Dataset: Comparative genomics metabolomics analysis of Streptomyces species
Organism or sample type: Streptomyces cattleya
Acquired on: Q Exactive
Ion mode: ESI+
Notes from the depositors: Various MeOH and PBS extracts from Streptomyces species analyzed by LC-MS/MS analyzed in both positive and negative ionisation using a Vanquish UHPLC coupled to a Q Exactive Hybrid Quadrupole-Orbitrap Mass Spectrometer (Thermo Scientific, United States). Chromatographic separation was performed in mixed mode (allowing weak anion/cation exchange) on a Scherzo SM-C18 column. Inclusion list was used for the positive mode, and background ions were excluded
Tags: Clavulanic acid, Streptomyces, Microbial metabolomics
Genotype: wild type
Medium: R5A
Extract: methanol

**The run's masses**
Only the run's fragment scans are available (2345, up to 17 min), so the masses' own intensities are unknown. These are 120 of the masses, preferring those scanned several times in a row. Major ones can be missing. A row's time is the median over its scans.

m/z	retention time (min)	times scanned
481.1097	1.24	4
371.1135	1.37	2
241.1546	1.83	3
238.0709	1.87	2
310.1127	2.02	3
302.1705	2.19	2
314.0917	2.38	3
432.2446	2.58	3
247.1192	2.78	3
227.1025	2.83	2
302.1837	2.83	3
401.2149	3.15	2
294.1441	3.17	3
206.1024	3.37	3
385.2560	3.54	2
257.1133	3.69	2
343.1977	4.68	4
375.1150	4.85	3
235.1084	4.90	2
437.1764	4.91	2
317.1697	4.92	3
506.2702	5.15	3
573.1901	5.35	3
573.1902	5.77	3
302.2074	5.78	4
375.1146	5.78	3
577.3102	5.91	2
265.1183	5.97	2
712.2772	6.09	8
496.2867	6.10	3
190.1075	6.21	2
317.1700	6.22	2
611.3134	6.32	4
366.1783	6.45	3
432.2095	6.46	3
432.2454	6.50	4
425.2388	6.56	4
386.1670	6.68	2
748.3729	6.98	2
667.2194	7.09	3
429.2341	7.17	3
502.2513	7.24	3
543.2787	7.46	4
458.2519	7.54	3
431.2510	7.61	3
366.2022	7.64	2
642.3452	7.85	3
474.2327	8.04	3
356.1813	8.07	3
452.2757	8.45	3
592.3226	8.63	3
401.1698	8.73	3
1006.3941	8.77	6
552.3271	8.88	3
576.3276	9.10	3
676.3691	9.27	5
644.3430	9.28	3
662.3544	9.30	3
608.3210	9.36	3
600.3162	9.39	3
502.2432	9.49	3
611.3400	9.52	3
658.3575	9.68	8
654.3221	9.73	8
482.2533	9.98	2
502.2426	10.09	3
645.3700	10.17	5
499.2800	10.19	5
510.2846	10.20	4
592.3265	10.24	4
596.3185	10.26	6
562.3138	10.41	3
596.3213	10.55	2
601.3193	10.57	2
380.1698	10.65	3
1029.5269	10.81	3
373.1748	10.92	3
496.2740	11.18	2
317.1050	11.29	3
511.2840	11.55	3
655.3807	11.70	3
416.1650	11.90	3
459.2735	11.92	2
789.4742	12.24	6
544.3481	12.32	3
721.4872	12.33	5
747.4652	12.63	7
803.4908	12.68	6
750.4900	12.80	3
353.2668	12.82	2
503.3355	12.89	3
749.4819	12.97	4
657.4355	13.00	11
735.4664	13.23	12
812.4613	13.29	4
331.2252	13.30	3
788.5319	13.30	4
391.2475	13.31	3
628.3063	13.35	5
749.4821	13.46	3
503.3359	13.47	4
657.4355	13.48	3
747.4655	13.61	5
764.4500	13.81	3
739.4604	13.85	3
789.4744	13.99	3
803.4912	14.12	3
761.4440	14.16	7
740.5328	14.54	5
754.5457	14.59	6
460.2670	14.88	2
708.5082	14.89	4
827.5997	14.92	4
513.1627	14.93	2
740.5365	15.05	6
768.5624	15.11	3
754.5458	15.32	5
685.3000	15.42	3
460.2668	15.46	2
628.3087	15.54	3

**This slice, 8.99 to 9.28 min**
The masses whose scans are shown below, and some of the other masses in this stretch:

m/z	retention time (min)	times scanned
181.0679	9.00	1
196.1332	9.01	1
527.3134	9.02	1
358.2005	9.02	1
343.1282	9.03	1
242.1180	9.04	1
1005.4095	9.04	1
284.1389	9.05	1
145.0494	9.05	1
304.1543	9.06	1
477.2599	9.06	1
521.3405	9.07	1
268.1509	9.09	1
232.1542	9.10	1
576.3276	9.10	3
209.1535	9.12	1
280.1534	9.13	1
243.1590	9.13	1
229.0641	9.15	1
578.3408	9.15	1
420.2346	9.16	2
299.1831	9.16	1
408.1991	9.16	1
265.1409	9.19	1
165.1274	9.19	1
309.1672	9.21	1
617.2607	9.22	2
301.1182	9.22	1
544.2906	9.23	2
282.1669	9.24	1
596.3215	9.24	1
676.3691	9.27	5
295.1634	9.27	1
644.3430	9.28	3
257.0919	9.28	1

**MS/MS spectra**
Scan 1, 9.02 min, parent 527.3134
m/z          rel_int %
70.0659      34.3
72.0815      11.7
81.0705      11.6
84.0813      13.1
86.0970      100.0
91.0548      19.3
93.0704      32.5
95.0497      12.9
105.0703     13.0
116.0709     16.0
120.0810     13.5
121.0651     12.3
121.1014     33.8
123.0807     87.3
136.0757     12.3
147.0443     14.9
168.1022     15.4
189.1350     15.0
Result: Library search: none. No confident formula. Low-mass fragments fit 168.1022 C9H14NO2+, 136.0757 C8H10NO+, 123.0807 C8H11O+, 121.1014 C9H13+, 121.0651 C8H9O+, 120.0810 C8H10N+, 116.0709 C5H10NO2+, 105.0703 C8H9+, 95.0497 C6H7O+, 93.0704 C7H9+, 91.0548 C7H7+, 86.0970 C5H12N+, 84.0813 C5H10N+.

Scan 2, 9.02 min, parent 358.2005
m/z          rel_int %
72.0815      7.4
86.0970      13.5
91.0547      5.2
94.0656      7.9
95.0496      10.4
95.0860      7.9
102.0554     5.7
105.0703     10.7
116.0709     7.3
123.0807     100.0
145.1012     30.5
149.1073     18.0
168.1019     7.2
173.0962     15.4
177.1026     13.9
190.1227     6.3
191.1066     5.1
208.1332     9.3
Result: The ion is C21H28NO4+.
Fragment ions:
72.0815 C4H10N+
86.0970 C5H12N+
91.0547 C7H7+
94.0656 C6H8N+
95.0496 C6H7O+
95.0860 C7H11+
102.0554 C4H8NO2+
105.0703 C8H9+
116.0709 C5H10NO2+
123.0807 C8H11O+
145.1012 C11H13+
168.1019 C9H14NO2+
173.0962 C12H13O+
190.1227 C12H16NO+
191.1066 C12H15O2+
208.1332 C12H18NO2+

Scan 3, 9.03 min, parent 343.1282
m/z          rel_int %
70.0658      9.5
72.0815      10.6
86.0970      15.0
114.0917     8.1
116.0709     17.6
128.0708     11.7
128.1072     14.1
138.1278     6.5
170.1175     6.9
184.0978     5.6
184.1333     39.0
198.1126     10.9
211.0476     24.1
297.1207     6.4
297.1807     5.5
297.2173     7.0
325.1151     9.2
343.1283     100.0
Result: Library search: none. Candidate ion formulas, none certain: C18H19N2O5+ 0.85. Top candidate: [M+H]+ of C18H18N2O5. If C18H19N2O5+: peaks explained: 184.0978 C9H14NO3+, 128.0708 C6H10NO2+, 116.0709 C5H10NO2+, 114.0917 C6H12NO+, 86.0970 C5H12N+, 72.0815 C4H10N+, 70.0658 C4H8N+.

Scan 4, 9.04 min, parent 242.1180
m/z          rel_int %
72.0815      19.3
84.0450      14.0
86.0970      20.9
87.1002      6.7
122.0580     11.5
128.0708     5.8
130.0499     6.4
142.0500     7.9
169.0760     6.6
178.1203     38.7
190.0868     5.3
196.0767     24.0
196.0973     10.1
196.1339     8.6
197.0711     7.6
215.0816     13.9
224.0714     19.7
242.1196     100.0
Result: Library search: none. No confident formula. Mass differences fit C2H6O to 196.0767. Low-mass fragments fit 86.0970 C5H12N+.

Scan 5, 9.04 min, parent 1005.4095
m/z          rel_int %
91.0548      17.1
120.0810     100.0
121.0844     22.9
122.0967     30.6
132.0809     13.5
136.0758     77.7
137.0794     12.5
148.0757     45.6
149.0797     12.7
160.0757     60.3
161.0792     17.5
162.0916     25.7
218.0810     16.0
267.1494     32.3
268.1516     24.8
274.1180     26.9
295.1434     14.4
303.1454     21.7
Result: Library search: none. No confident formula. Low-mass fragments fit 160.0757 C10H10NO+, 136.0758 C8H10NO+, 132.0809 C9H10N+, 122.0967 C8H12N+, 120.0810 C8H10N+, 91.0548 C7H7+.

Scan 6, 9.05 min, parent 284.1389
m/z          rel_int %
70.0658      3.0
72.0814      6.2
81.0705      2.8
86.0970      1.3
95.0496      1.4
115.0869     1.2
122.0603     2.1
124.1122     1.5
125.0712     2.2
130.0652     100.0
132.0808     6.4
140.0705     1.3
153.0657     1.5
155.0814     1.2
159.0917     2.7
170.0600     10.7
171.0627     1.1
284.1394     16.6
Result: cyclo(L-Trp-L-Pro), C16H17N3O2, [M+H]+, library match (level 2). SMILES O=C1NC(Cc2c[nH]c3ccccc23)C(=O)N2CCCC12.
Fragment ions:
70.0658 C4H8N+ pyrrolinium (proline/pyrrolidine immonium)
115.0869 C5H11N2O+
125.0712 C6H9N2O+
130.0652 C9H8N+ indolylmethyl (quinolinium)
132.0808 C9H10N+ from *Cc1c[nH]c2ccccc12
153.0657 C7H9N2O2+ from *C1NC(=O)C2CCCN2C1=O
155.0814 C7H11N2O2+ from *C1NC(=O)C2CCCN2C1=O
159.0917 C10H11N2+ tryptophan immonium
170.0600 C11H8NO+
284.1394 C16H18N3O2+ precursor

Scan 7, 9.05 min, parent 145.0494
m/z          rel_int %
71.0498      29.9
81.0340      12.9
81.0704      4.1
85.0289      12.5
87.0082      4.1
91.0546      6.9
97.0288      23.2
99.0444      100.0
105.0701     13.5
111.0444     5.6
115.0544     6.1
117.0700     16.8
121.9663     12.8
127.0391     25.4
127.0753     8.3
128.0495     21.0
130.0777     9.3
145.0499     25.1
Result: The ion is C6H9O4+.
Fragment ions:
71.0498 C4H7O+ (loss of C2H2O3)
81.0340 C5H5O+ (loss of CH2O2 + H2O)
85.0289 C4H5O2+ (loss of C2H4O2)
87.0082 C3H3O3+ (loss of C3H6O)
97.0288 C5H5O2+ (loss of CH4O2)
99.0444 C5H7O2+ (loss of CH2O2)
127.0391 C6H7O3+ (loss of H2O)
145.0499 C6H9O4+ precursor

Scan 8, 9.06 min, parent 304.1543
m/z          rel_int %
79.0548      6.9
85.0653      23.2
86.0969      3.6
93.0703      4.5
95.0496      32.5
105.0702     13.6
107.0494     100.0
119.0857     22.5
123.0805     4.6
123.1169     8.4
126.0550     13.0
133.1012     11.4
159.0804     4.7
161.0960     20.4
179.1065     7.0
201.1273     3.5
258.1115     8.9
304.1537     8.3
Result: Ion C17H22NO4+, likely [M+H]+ of C17H21NO4; structure open.
Fragment ions:
79.0548 C6H7+
85.0653 C5H9O+
93.0703 C7H9+
95.0496 C6H7O+
105.0702 C8H9+
107.0494 C7H7O+
119.0857 C9H11+
123.0805 C8H11O+
123.1169 C9H15+
126.0550 C6H8NO2+
133.1012 C10H13+
159.0804 C11H11O+
161.0960 C11H13O+
179.1065 C11H15O2+
304.1537 C17H22NO4+ precursor

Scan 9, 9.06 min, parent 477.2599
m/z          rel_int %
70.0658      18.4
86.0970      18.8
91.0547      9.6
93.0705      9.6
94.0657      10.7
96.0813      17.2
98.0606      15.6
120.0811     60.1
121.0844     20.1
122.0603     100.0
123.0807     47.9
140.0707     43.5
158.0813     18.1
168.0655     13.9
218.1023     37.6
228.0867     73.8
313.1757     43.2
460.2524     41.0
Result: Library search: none. Candidate ion formulas, none certain: C25H37N2O7+ 0.21. Low-mass fragments fit 168.0655 C8H10NO3+, 158.0813 C7H12NO3+, 140.0707 C7H10NO2+, 123.0807 C8H11O+, 122.0603 C7H8NO+, 120.0811 C8H10N+, 98.0606 C5H8NO+, 96.0813 C6H10N+, 94.0657 C6H8N+, 93.0705 C7H9+, 91.0547 C7H7+, 86.0970 C5H12N+.

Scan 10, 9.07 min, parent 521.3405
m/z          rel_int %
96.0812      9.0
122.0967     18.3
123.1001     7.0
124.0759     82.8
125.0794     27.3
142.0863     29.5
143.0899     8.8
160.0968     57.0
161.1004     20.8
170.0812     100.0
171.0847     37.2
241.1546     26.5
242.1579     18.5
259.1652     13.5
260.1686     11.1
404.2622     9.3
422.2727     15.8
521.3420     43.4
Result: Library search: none. Candidate ion formulas, none certain: C29H49N2O4S+ 0.43. Low-mass fragments fit 170.0812 C8H12NO3+, 160.0968 C7H14NO3+, 142.0863 C7H12NO2+, 124.0759 C7H10NO+, 122.0967 C8H12N+, 96.0812 C6H10N+.

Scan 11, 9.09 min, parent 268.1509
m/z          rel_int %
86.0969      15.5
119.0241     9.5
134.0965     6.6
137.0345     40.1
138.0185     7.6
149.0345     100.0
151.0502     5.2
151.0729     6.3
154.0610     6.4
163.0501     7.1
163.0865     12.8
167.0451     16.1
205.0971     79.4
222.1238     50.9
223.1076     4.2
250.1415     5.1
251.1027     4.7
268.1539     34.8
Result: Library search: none. No confident formula. Low-mass fragments fit 86.0969 C5H12N+.

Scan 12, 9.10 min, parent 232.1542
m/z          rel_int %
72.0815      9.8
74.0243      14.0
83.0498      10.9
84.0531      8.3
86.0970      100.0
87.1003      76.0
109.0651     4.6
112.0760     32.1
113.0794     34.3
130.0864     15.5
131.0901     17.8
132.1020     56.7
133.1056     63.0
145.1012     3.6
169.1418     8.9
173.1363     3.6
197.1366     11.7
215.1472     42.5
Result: The ion is C11H22NO4+.

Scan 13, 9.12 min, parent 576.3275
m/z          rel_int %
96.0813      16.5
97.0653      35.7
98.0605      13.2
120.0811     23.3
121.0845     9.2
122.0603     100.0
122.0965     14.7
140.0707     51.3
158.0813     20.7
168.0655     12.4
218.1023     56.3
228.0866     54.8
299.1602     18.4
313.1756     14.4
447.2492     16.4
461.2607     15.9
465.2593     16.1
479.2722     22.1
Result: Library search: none. Candidate ion formulas, none certain: C30H46N3O8+ 0.38. Low-mass fragments fit 168.0655 C8H10NO3+, 158.0813 C7H12NO3+, 140.0707 C7H10NO2+, 122.0965 C8H12N+, 122.0603 C7H8NO+, 120.0811 C8H10N+, 98.0605 C5H8NO+, 97.0653 C6H9O+, 96.0813 C6H10N+.

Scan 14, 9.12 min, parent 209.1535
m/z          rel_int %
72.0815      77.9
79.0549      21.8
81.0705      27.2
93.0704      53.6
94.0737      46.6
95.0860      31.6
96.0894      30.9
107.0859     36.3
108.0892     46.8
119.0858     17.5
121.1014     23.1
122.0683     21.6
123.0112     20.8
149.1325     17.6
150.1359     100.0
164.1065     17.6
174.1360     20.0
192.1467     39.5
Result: Ion C13H21O2+, likely [M+H]+ of C13H20O2; structure open. Much of the strong signal is not assigned to this ion.

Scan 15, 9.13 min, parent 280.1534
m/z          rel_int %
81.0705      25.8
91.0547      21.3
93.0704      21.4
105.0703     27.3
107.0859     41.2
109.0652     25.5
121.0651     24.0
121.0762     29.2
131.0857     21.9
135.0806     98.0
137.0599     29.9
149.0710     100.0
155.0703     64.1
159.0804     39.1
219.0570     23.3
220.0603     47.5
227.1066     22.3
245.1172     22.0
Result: Tentative composition C15H22NO4+. A better scan would help confirm this.
Fragment ions:
81.0705 C6H9+
91.0547 C7H7+
93.0704 C7H9+
105.0703 C8H9+
107.0859 C8H11+
109.0652 C7H9O+
121.0651 C8H9O+
131.0857 C10H11+
135.0806 C9H11O+
137.0599 C8H9O2+
155.0703 C8H11O3+
159.0804 C11H11O+
227.1066 C15H15O2+ (loss of 2 H2O + NH3)
245.1172 C15H17O3+ (loss of H2O + NH3)

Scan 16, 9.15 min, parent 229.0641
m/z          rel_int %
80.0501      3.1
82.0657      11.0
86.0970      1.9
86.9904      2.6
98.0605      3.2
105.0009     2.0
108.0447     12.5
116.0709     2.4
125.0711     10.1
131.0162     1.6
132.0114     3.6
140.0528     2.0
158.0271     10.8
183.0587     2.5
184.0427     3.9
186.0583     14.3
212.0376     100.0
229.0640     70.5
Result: The ion is C9H13N2O3S+.
Fragment ions:
82.0657 C5H8N+
108.0447 C6H6NO+
125.0711 C6H9N2O+
158.0271 C6H8NO2S+ (loss of C3H5NO)
186.0583 C8H12NO2S+ (loss of HNCO)
212.0376 C9H10NO3S+ (loss of NH3)
229.0640 C9H13N2O3S+ precursor

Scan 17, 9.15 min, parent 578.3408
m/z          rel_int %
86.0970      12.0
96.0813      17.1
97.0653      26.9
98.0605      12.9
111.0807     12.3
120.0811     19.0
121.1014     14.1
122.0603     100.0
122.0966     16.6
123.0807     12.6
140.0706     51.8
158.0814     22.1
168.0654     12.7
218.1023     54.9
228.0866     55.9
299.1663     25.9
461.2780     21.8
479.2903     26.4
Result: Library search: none. No confident formula. Low-mass fragments fit 168.0654 C8H10NO3+, 158.0814 C7H12NO3+, 140.0706 C7H10NO2+, 123.0807 C8H11O+, 122.0966 C8H12N+, 122.0603 C7H8NO+, 121.1014 C9H13+, 120.0811 C8H10N+, 111.0807 C7H11O+, 98.0605 C5H8NO+, 97.0653 C6H9O+, 96.0813 C6H10N+, 86.0970 C5H12N+.

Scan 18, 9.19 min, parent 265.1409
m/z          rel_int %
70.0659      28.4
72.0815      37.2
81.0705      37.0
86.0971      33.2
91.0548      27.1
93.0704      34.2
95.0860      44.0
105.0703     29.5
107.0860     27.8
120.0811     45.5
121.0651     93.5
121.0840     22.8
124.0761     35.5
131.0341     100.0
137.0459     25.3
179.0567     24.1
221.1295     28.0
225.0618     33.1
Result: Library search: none. No confident formula. Low-mass fragments fit 137.0459 C5H5N4O+, 131.0341 C5H7O4+, 120.0811 C8H10N+, 107.0860 C8H11+, 95.0860 C7H11+, 93.0704 C7H9+.

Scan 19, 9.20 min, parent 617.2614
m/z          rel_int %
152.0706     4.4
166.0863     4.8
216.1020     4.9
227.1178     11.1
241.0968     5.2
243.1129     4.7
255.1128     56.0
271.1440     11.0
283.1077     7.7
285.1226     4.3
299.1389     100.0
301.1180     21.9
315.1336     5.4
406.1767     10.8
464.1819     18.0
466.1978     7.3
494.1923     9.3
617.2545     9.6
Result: Ion C33H37N4O8+, likely [M+H]+ of C33H36N4O8; structure open. Class: Tetrapyrroles and derivatives.
Fragment ions:
152.0706 C8H10NO2+
166.0863 C9H12NO2+
216.1020 C13H14NO2+
227.1178 C14H15N2O+
241.0968 C14H13N2O2+
243.1129 C14H15N2O2+
255.1128 C15H15N2O2+
271.1440 C16H19N2O2+
283.1077 C16H15N2O3+
299.1389 C17H19N2O3+
301.1180 C16H17N2O4+
315.1336 C17H19N2O4+
406.1767 C23H24N3O4+
464.1819 C25H26N3O6+
466.1978 C25H28N3O6+
494.1923 C26H28N3O7+
617.2545 C33H37N4O8+ precursor

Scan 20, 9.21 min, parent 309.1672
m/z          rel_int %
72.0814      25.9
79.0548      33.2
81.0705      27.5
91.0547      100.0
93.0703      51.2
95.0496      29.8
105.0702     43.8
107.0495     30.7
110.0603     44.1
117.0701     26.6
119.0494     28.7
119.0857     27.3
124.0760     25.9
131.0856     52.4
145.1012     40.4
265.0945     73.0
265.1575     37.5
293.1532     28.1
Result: Tentative composition C15H26NaO5+. This ion alone may not settle the call.
Fragment ions:
79.0548 C6H7+
81.0705 C6H9+
91.0547 C7H7+
93.0703 C7H9+
95.0496 C6H7O+
105.0702 C8H9+
107.0495 C7H7O+
117.0701 C9H9+
119.0494 C8H7O+
119.0857 C9H11+
131.0856 C10H11+
145.1012 C11H13+

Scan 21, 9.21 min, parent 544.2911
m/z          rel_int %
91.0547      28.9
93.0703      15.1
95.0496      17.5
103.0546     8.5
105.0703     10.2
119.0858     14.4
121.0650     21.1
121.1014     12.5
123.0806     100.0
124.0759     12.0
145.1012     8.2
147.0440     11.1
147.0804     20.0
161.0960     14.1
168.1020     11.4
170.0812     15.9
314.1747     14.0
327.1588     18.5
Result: The ion is C30H42NO8+.
Fragment ions:
91.0547 C7H7+
93.0703 C7H9+
95.0496 C6H7O+
103.0546 C8H7+
105.0703 C8H9+
119.0858 C9H11+
121.0650 C8H9O+
121.1014 C9H13+
123.0806 C8H11O+
124.0759 C7H10NO+
145.1012 C11H13+
147.0440 C9H7O2+
147.0804 C10H11O+
161.0960 C11H13O+
168.1020 C9H14NO2+
170.0812 C8H12NO3+
314.1747 C19H24NO3+
327.1588 C20H23O4+

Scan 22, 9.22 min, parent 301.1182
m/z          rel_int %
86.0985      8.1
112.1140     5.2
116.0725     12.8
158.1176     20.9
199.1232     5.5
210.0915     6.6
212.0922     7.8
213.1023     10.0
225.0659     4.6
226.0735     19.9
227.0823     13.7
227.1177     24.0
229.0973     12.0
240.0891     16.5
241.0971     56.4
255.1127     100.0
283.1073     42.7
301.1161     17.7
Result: The ion is C16H17N2O4+.
Fragment ions:
199.1232 C13H15N2+
210.0915 C14H12NO+ (loss of C2H5NO3)
212.0922 C10H14NO4+ (loss of C6H3N)
213.1023 C13H13N2O+ (loss of C3H4O3)
225.0659 C13H9N2O2+ (loss of C3H8O2)
226.0735 C13H10N2O2+•
227.0823 C13H11N2O2+ (loss of C3H6O2)
227.1177 C14H15N2O+ (loss of C2H2O3)
229.0973 C13H13N2O2+ (loss of C3H4O2)
240.0891 C14H12N2O2+•
241.0971 C14H13N2O2+ (loss of C2H4O2)
255.1127 C15H15N2O2+ (loss of CH2O2)
283.1073 C16H15N2O3+ (loss of H2O)
301.1161 C16H17N2O4+ precursor

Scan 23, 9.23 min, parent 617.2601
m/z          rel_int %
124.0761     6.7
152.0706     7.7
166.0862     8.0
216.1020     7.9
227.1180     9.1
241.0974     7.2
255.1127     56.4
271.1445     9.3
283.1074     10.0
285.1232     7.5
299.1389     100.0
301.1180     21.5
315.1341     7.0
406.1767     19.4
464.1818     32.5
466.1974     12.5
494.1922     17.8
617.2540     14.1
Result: Ion C33H37N4O8+, likely [M+H]+ of C33H36N4O8; structure open. Class: Tetrapyrroles and derivatives.
Fragment ions:
124.0761 C7H10NO+
152.0706 C8H10NO2+
166.0862 C9H12NO2+
216.1020 C13H14NO2+
227.1180 C14H15N2O+
241.0974 C14H13N2O2+
255.1127 C15H15N2O2+
271.1445 C16H19N2O2+
283.1074 C16H15N2O3+
285.1232 C16H17N2O3+
299.1389 C17H19N2O3+
301.1180 C16H17N2O4+
315.1341 C17H19N2O4+
406.1767 C23H24N3O4+
464.1818 C25H26N3O6+
466.1974 C25H28N3O6+
494.1922 C26H28N3O7+

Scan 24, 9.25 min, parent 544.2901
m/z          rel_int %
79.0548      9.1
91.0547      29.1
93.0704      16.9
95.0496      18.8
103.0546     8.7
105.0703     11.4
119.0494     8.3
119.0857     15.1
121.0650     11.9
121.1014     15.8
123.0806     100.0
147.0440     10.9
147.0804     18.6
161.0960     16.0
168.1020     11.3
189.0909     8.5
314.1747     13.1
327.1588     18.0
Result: The ion is C30H42NO8+.
Fragment ions:
79.0548 C6H7+
91.0547 C7H7+
93.0704 C7H9+
95.0496 C6H7O+
103.0546 C8H7+
105.0703 C8H9+
119.0494 C8H7O+
119.0857 C9H11+
121.0650 C8H9O+
121.1014 C9H13+
123.0806 C8H11O+
147.0440 C9H7O2+
147.0804 C10H11O+
161.0960 C11H13O+
168.1020 C9H14NO2+
189.0909 C12H13O2+
314.1747 C19H24NO3+
327.1588 C20H23O4+

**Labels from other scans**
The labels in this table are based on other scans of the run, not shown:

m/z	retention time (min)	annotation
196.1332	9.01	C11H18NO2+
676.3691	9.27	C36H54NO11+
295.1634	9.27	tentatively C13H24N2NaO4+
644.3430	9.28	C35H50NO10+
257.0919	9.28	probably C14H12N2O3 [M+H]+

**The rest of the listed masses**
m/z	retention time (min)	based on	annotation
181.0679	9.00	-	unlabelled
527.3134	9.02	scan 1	unlabelled
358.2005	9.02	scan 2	C21H28NO4+
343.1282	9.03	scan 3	unlabelled
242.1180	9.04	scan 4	unlabelled
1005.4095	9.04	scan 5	unlabelled
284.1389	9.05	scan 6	putatively cyclo(L-Trp-L-Pro), C16H17N3O2 [M+H]+
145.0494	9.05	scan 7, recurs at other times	C6H9O4+ (perhaps background, or a peak's tail)
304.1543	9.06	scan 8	probably C17H21NO4 [M+H]+
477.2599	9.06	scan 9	unlabelled
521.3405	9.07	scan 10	unlabelled
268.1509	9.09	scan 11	unlabelled
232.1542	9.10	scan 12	probably C11H22NO4+
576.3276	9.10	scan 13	unlabelled
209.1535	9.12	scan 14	probably C13H20O2 [M+H]+ (the spectrum may be mixed)
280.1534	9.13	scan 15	tentatively C15H22NO4+
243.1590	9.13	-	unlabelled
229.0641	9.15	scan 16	C9H13N2O3S+
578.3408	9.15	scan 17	unlabelled
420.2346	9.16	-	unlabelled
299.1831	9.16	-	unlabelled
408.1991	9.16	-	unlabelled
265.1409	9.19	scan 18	unlabelled
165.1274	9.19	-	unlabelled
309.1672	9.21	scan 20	tentatively C15H26NaO5+
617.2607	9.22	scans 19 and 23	probably C33H36N4O8 [M+H]+
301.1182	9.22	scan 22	C16H17N2O4+
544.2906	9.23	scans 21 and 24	C30H42NO8+
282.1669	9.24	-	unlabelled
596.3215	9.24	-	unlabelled